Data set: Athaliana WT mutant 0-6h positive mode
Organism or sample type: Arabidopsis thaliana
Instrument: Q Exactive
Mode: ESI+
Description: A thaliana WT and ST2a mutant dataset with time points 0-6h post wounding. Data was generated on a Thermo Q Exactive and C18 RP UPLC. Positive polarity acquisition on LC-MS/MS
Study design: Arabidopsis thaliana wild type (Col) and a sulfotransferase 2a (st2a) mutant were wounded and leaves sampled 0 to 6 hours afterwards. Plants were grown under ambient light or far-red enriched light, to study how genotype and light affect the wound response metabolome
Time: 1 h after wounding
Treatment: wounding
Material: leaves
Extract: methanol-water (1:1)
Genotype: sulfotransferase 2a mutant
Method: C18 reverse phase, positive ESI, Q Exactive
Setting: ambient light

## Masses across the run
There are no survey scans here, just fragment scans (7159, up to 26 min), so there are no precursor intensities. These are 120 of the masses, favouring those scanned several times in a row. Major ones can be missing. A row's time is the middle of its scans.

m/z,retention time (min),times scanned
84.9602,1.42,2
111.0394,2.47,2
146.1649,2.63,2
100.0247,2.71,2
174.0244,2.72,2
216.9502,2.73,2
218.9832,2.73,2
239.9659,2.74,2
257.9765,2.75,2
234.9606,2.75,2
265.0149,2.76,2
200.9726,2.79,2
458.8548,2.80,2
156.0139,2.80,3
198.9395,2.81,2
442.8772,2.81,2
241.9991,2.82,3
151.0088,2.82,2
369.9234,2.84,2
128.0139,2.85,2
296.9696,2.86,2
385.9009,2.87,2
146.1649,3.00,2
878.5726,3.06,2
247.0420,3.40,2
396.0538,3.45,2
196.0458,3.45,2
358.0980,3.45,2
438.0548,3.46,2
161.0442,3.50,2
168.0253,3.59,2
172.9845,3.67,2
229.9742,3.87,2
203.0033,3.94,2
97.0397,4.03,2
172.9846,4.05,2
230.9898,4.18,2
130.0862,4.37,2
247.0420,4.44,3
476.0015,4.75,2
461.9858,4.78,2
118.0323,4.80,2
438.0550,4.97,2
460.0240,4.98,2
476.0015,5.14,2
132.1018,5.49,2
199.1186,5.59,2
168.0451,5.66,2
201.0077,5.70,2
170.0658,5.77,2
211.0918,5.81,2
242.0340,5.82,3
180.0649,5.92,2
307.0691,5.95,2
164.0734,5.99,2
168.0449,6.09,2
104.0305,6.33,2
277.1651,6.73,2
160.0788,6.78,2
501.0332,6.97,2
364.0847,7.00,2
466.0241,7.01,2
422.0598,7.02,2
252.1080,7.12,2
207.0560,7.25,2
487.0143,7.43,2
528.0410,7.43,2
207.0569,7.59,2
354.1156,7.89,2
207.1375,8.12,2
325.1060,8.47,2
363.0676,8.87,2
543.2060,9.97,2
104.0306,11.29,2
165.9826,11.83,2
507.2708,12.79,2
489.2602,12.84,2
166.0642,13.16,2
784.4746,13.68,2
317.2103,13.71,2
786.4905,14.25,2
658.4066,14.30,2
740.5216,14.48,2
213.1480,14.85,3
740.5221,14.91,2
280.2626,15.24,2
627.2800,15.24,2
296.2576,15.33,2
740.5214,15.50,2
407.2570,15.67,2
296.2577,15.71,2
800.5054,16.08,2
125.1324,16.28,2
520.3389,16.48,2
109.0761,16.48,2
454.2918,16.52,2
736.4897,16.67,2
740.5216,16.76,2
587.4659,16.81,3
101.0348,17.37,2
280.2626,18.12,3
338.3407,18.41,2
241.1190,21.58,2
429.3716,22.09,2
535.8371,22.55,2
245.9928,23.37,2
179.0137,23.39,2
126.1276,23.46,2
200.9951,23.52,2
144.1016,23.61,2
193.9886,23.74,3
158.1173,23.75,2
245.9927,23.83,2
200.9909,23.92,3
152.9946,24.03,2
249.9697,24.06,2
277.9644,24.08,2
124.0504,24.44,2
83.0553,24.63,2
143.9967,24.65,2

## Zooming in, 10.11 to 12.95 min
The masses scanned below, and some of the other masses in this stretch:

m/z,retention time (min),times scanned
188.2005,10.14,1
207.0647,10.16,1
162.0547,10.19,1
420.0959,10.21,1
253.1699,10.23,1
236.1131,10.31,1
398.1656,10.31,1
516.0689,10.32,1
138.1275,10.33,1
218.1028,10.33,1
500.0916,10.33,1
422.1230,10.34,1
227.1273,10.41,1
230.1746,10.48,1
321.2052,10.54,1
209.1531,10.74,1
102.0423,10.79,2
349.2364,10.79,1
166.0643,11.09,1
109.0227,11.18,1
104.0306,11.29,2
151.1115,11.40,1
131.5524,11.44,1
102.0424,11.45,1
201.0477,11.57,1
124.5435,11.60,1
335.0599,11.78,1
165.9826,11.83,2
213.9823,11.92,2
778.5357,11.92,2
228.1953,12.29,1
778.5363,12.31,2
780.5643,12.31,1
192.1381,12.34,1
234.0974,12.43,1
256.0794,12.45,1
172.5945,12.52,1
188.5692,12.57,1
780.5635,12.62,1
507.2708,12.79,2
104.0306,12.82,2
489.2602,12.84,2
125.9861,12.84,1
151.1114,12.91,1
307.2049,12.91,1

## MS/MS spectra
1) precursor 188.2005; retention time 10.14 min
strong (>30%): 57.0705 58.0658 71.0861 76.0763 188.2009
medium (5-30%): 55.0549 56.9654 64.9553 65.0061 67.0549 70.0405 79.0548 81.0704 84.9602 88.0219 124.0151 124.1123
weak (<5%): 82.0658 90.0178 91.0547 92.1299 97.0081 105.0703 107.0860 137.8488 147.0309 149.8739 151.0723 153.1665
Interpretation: Ion C11H26NO+, likely [M+H]+ of C11H25NO; structure open.
Annotated peaks: 55.0549 C4H7+ | 57.0705 C4H9+ | 58.0658 C3H8N+ | 67.0549 C5H7+ | 71.0861 C5H11+ | 76.0763 C3H10NO+ | 81.0704 C6H9+ | 188.2009 C11H26NO+ precursor

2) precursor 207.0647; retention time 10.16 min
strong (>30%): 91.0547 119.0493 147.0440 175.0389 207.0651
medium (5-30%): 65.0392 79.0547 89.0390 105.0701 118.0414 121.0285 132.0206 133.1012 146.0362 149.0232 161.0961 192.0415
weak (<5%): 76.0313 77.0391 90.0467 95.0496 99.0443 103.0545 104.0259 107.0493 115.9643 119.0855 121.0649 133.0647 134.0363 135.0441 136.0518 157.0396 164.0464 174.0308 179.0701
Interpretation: Neutral formula C11H12O5 ([M+H-H2O]+); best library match Sinapic acid, SMILES COc1cc(C=CC(=O)O)cc(OC)c1O.
Annotated peaks: 65.0392 C5H5+ | 77.0391 C6H5+ phenyl | 79.0547 C6H7+ | 89.0390 C7H5+ | 91.0547 C7H7+ benzyl/tropylium | 103.0545 C8H7+ | 107.0493 C7H7O+ | 119.0493 C8H7O+ (loss of C3H4O3) | 121.0285 C7H5O2+ (loss of C4H6O2) | 135.0441 C8H7O2+ (loss of C3H4O2) | 147.0440 C9H7O2+ coumaroyl acylium | 149.0232 C8H5O3+ (loss of C3H6O) | 175.0389 C10H7O3+ (loss of CH4O) | 179.0701 C10H11O3+ (loss of CO) | 207.0651 C11H11O4+ precursor

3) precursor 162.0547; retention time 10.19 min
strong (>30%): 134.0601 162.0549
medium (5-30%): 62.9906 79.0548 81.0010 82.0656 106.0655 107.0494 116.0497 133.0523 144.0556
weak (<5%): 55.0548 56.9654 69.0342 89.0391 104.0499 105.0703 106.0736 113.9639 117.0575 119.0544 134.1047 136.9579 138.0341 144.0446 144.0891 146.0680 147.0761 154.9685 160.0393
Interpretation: Ion C9H8NO2+, likely [M+H]+ of C9H7NO2; structure open.
Chance of each structure for C9H7NO2 [M+H]+: 5-hydroxy-1H-indole-3-carbaldehyde, O=Cc1c[nH]c2ccc(O)cc12 7% | 6-hydroxy-1H-indole-3-carbaldehyde, O=Cc1c[nH]c2cc(O)ccc12 6% | something else 87%
Annotated peaks: 79.0548 C6H7+ (loss of C3HNO2) | 106.0655 C7H8N+ (loss of C2O2) | 107.0494 C7H7O+ (loss of C2HNO) | 116.0497 C8H6N+ (loss of CH2O2) | 133.0523 C8H7NO+• | 134.0601 C8H8NO+ (loss of CO) | 162.0549 C9H8NO2+ precursor

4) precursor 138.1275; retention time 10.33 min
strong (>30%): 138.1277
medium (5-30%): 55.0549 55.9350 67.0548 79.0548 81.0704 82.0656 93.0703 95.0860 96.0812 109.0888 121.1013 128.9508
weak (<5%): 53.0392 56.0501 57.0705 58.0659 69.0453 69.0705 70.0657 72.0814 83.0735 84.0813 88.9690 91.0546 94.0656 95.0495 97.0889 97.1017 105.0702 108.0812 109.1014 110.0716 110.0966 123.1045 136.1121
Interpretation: Composition C9H16N+; not identified further. May be an in-source fragment.
Annotated peaks: 55.0549 C4H7+ (loss of C5H9N) | 56.0501 C3H6N+ (loss of C6H10) | 58.0659 C3H8N+ (loss of C6H8) | 67.0548 C5H7+ (loss of C4H9N) | 69.0705 C5H9+ (loss of C4H7N) | 70.0657 C4H8N+ (loss of C5H8) | 72.0814 C4H10N+ (loss of C5H6) | 79.0548 C6H7+ (loss of C3H9N) | 81.0704 C6H9+ (loss of C3H7N) | 82.0656 C5H8N+ (loss of C4H8) | 84.0813 C5H10N+ (loss of C4H6) | 93.0703 C7H9+ (loss of C2H7N) | 94.0656 C6H8N+ (loss of C3H8) | 95.0860 C7H11+ (loss of C2H5N) | 96.0812 C6H10N+ (loss of C3H6) | 97.1017 C7H13+ (loss of C2H3N) | 108.0812 C7H10N+ (loss of C2H6) | 110.0966 C7H12N+ (loss of C2H4) | 121.1013 C9H13+ (loss of NH3) | 138.1277 C9H16N+ precursor

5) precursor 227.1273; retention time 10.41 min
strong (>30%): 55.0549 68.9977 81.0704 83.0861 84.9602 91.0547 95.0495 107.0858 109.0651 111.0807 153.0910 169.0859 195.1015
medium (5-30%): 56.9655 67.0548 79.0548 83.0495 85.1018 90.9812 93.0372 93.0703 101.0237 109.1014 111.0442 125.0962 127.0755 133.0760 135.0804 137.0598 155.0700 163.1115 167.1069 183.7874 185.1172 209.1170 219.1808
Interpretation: Ion C12H19O4+, likely [M+H]+ of C12H18O4; structure open. Likely class: Keto acids and derivatives.
Annotated peaks: 55.0549 C4H7+ | 67.0548 C5H7+ | 68.9977 C3HO2+ | 79.0548 C6H7+ | 81.0704 C6H9+ | 83.0495 C5H7O+ | 83.0861 C6H11+ | 85.1018 C6H13+ | 91.0547 C7H7+ | 93.0703 C7H9+ | 95.0495 C6H7O+ | 101.0237 C4H5O3+ | 107.0858 C8H11+ | 109.0651 C7H9O+ | 109.1014 C8H13+ | 111.0442 C6H7O2+ | 111.0807 C7H11O+ | 125.0962 C8H13O+ | 127.0755 C7H11O2+ | 135.0804 C9H11O+ (loss of C3H8O3) | 137.0598 C8H9O2+ (loss of C4H10O2) | 153.0910 C9H13O2+ (loss of C3H6O2) | 155.0700 C8H11O3+ (loss of C4H8O) | 163.1115 C11H15O+ (loss of CH2O2 + H2O) | 167.1069 C10H15O2+ (loss of C2H4O2) | 169.0859 C9H13O3+ (loss of C3H6O) | 185.1172 C10H17O3+ (loss of C2H2O) | 195.1015 C11H15O3+ (loss of CH4O) | 209.1170 C12H17O3+ (loss of H2O)

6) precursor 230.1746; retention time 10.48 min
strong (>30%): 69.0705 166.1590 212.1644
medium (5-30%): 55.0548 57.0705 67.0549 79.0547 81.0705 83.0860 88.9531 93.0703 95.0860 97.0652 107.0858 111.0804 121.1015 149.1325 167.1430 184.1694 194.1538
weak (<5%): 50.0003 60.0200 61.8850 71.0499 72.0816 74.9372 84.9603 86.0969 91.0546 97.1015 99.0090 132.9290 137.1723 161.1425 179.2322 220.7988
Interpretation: Ion C12H24NO3+, likely [M+H]+ of C12H23NO3; structure open.
Annotated peaks: 55.0548 C4H7+ | 57.0705 C4H9+ | 67.0549 C5H7+ | 69.0705 C5H9+ | 72.0816 C4H10N+ | 79.0547 C6H7+ | 81.0705 C6H9+ | 83.0860 C6H11+ | 91.0546 C7H7+ | 93.0703 C7H9+ | 95.0860 C7H11+ | 97.0652 C6H9O+ | 97.1015 C7H13+ | 107.0858 C8H11+ | 111.0804 C7H11O+ | 121.1015 C9H13+ | 149.1325 C11H17+ | 166.1590 C11H20N+ (loss of CH2O2 + H2O) | 167.1430 C11H19O+ (loss of CH5NO2) | 184.1694 C11H22NO+ (loss of CH2O2) | 194.1538 C12H20NO+ (loss of 2 H2O) | 212.1644 C12H22NO2+ (loss of H2O)

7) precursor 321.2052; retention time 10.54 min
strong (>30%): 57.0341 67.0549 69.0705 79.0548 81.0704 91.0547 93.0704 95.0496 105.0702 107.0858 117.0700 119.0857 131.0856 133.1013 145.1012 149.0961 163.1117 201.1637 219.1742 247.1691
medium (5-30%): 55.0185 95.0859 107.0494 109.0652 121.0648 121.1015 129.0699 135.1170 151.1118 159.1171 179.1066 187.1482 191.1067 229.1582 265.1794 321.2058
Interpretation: Composition C19H29O4+; not identified further.
Annotated peaks: 55.0185 C3H3O+ | 57.0341 C3H5O+ | 67.0549 C5H7+ | 69.0705 C5H9+ | 79.0548 C6H7+ | 81.0704 C6H9+ | 91.0547 C7H7+ | 93.0704 C7H9+ | 95.0496 C6H7O+ | 95.0859 C7H11+ | 105.0702 C8H9+ | 107.0494 C7H7O+ | 107.0858 C8H11+ | 109.0652 C7H9O+ | 117.0700 C9H9+ | 119.0857 C9H11+ | 121.0648 C8H9O+ | 121.1015 C9H13+ | 129.0699 C10H9+ | 131.0856 C10H11+ | 133.1013 C10H13+ | 135.1170 C10H15+ | 145.1012 C11H13+ | 149.0961 C10H13O+ | 151.1118 C10H15O+ | 159.1171 C12H15+ | 163.1117 C11H15O+ | 179.1066 C11H15O2+ | 187.1482 C14H19+ | 191.1067 C12H15O2+ | 201.1637 C15H21+ | 219.1742 C15H23O+ | 247.1691 C16H23O2+ (loss of C3H6O2) | 321.2058 C19H29O4+ precursor

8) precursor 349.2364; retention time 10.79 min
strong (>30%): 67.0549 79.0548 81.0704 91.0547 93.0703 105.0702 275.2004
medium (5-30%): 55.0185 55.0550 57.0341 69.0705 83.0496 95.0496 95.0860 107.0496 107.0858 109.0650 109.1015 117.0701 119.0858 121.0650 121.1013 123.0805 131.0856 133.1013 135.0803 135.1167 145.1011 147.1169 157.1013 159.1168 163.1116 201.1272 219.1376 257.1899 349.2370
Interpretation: Composition C21H33O4+; not identified further.
Chance of each structure for C21H34O5 [M+H-H2O]+: CCC=CCC1C(=O)C=CC1CCCCCCCC(=O)OCC(O)CO 21% | something else 79%
Annotated peaks: 55.0185 C3H3O+ | 55.0550 C4H7+ | 57.0341 C3H5O+ | 67.0549 C5H7+ | 69.0705 C5H9+ | 79.0548 C6H7+ | 81.0704 C6H9+ | 83.0496 C5H7O+ | 91.0547 C7H7+ | 93.0703 C7H9+ | 95.0496 C6H7O+ | 95.0860 C7H11+ | 105.0702 C8H9+ | 107.0496 C7H7O+ | 107.0858 C8H11+ | 109.0650 C7H9O+ | 109.1015 C8H13+ | 117.0701 C9H9+ | 119.0858 C9H11+ | 121.0650 C8H9O+ | 121.1013 C9H13+ | 123.0805 C8H11O+ | 131.0856 C10H11+ | 133.1013 C10H13+ | 135.0803 C9H11O+ | 135.1167 C10H15+ | 145.1011 C11H13+ | 147.1169 C11H15+ | 157.1013 C12H13+ | 159.1168 C12H15+ | 163.1116 C11H15O+ | 201.1272 C14H17O+ | 257.1899 C18H25O+ (loss of C3H8O3) | 275.2004 C18H27O2+ (loss of C3H6O2) | 349.2370 C21H33O4+ precursor

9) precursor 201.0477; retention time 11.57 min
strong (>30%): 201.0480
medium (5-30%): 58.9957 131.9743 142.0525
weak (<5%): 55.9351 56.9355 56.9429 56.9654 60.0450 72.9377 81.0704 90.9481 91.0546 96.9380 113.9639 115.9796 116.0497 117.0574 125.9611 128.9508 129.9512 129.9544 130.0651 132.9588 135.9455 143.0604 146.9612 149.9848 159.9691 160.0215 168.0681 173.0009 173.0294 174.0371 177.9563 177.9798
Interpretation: Ion C11H9N2S+, likely [M+H]+ of C11H8N2S; structure open.
Chance of each structure for C11H8N2S [M+H]+: Camalexin, c1ccc2c(-c3nccs3)c[nH]c2c1 10% | something else 90%
Annotated peaks: 58.9957 C2H3S+ | 91.0546 C7H7+ | 116.0497 C8H6N+ (loss of C3H3NS) | 130.0651 C9H8N+ (loss of C2HNS) | 142.0525 C9H6N2+• | 143.0604 C9H7N2+ (loss of C2H2S) | 160.0215 C9H6NS+ (loss of C2H3N) | 168.0681 C11H8N2+• | 174.0371 C10H8NS+ (loss of HCN) | 201.0480 C11H9N2S+ precursor

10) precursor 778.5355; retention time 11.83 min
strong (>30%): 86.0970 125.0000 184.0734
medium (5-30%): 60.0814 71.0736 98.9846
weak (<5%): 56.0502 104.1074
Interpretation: Composition C42H78NNaO8P+; not identified further. Another ion of the same compound would help confirm this.
Annotated peaks: 60.0814 C3H10N+ | 86.0970 C5H12N+

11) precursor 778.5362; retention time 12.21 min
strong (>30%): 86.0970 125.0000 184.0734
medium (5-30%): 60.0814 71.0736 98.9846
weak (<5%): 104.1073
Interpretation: Composition C42H78NNaO8P+; not identified further. Likely class: Glycerophospholipids. Another ion of the same compound would help confirm this.
Annotated peaks: 60.0814 C3H10N+ | 86.0970 C5H12N+

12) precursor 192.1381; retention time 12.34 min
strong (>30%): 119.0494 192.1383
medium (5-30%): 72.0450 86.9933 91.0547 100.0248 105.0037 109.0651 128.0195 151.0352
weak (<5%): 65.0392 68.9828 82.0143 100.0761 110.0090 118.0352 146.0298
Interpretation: Composition C12H18NO+; not identified further. Likely class: Benzene and substituted derivatives.
Annotated peaks: 72.0450 C3H6NO+ | 91.0547 C7H7+ | 100.0761 C5H10NO+ (loss of C7H8) | 109.0651 C7H9O+ (loss of C5H9N) | 119.0494 C8H7O+ (loss of C4H11N) | 192.1383 C12H18NO+ precursor

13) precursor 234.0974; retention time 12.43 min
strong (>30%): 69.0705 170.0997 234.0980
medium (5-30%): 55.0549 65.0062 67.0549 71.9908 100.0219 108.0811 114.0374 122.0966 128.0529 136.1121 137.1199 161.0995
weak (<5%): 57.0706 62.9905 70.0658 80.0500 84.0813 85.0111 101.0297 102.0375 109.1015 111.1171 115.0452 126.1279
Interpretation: Composition C10H20NOS2+; not identified further.
Annotated peaks: 55.0549 C4H7+ | 65.0062 CH5OS+ | 67.0549 C5H7+ | 69.0705 C5H9+ | 70.0658 C4H8N+ | 71.9908 C2H2NS+ | 100.0219 C4H6NS+ | 102.0375 C4H8NS+ | 108.0811 C7H10N+ | 114.0374 C5H8NS+ | 122.0966 C8H12N+ | 128.0529 C6H10NS+ | 136.1121 C9H14N+ | 161.0995 C8H17OS+ (loss of C2H3NS) | 170.0997 C9H16NS+ (loss of CH4OS) | 234.0980 C10H20NOS2+ precursor

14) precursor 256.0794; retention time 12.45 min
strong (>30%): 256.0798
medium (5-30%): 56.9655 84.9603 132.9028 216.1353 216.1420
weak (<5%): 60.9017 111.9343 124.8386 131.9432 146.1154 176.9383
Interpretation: Composition C10H19NNaOS2+; not identified further. Another ion of the same compound would help confirm this.

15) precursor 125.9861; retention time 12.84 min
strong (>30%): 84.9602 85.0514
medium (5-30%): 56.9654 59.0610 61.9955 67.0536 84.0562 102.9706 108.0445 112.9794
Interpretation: Not annotated.

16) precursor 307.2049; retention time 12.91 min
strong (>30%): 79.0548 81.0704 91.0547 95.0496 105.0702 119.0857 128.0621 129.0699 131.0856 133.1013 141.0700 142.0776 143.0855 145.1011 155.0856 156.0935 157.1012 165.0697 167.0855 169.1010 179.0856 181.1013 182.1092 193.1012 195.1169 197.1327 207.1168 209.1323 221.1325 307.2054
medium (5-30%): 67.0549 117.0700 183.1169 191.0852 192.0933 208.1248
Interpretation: Best ion formula, uncertain: C22H27O+.
Annotated peaks: 67.0549 C5H7+ | 79.0548 C6H7+ | 81.0704 C6H9+ | 91.0547 C7H7+ | 95.0496 C6H7O+ | 105.0702 C8H9+ | 117.0700 C9H9+ | 119.0857 C9H11+ | 128.0621 C10H8+• | 129.0699 C10H9+ | 131.0856 C10H11+ | 133.1013 C10H13+ | 141.0700 C11H9+ | 142.0776 C11H10+• | 143.0855 C11H11+ | 145.1011 C11H13+ | 155.0856 C12H11+ | 156.0935 C12H12+• | 157.1012 C12H13+ | 165.0697 C13H9+ | 167.0855 C13H11+ | 169.1010 C13H13+ | 179.0856 C14H11+ | 181.1013 C14H13+ | 182.1092 C14H14+• | 183.1169 C14H15+ | 191.0852 C15H11+ | 192.0933 C15H12+• | 193.1012 C15H13+ | 195.1169 C15H15+ | 197.1327 C15H17+ | 207.1168 C16H15+ | 208.1248 C16H16+• | 209.1323 C16H17+ (loss of C6H10O) | 221.1325 C17H17+ (loss of C5H10O) | 307.2054 C22H27O+ precursor

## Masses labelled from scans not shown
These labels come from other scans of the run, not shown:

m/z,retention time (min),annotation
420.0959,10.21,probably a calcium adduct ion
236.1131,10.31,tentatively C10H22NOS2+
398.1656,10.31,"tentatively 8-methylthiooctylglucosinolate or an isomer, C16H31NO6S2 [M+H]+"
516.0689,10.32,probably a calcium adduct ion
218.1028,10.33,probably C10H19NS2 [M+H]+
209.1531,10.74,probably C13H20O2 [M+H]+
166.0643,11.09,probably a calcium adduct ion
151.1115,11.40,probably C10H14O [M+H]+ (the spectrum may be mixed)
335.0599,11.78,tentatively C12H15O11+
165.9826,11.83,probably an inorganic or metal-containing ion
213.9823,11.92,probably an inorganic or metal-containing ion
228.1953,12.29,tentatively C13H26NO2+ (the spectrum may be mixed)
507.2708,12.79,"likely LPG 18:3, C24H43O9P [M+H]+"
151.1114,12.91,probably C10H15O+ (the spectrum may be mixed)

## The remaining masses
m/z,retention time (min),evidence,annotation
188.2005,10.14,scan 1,probably C11H25NO [M+H]+
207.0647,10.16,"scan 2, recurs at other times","putatively Sinapic acid, C11H12O5 [M+H-H2O]+ (perhaps background, or a peak's tail)"
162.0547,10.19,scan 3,probably C9H7NO2 [M+H]+
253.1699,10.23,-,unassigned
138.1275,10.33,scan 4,C9H16N+
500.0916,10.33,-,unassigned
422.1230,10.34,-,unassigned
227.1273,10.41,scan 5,probably C12H18O4 [M+H]+
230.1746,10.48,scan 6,probably C12H23NO3 [M+H]+
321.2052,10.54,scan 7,C19H29O4+
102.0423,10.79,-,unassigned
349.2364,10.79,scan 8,C21H33O4+
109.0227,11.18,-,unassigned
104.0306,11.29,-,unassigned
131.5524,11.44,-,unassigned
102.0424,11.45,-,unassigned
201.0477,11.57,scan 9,probably C11H8N2S [M+H]+
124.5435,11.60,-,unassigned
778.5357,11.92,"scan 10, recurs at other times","probably C42H78NNaO8P+ (perhaps background, or a peak's tail)"
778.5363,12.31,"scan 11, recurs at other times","probably C42H78NNaO8P+ (perhaps background, or a peak's tail)"
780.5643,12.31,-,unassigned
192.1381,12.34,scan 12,C12H18NO+
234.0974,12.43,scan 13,C10H20NOS2+
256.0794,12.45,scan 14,probably C10H19NNaOS2+
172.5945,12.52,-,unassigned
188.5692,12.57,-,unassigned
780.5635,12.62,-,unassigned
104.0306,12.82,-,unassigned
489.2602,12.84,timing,probably [M+H-H2O]+ of the molecule that gives 507.2708 (likely LPG 18:3)
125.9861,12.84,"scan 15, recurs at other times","unassigned (perhaps background, or a peak's tail)"
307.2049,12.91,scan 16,tentatively C22H27O+

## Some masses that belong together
- At 12.79 min, 2 masses probably come from one molecule, likely LPG 18:3 (C24H43O9P): 507.2708 [M+H]+ and 489.2602 [M+H-H2O]+.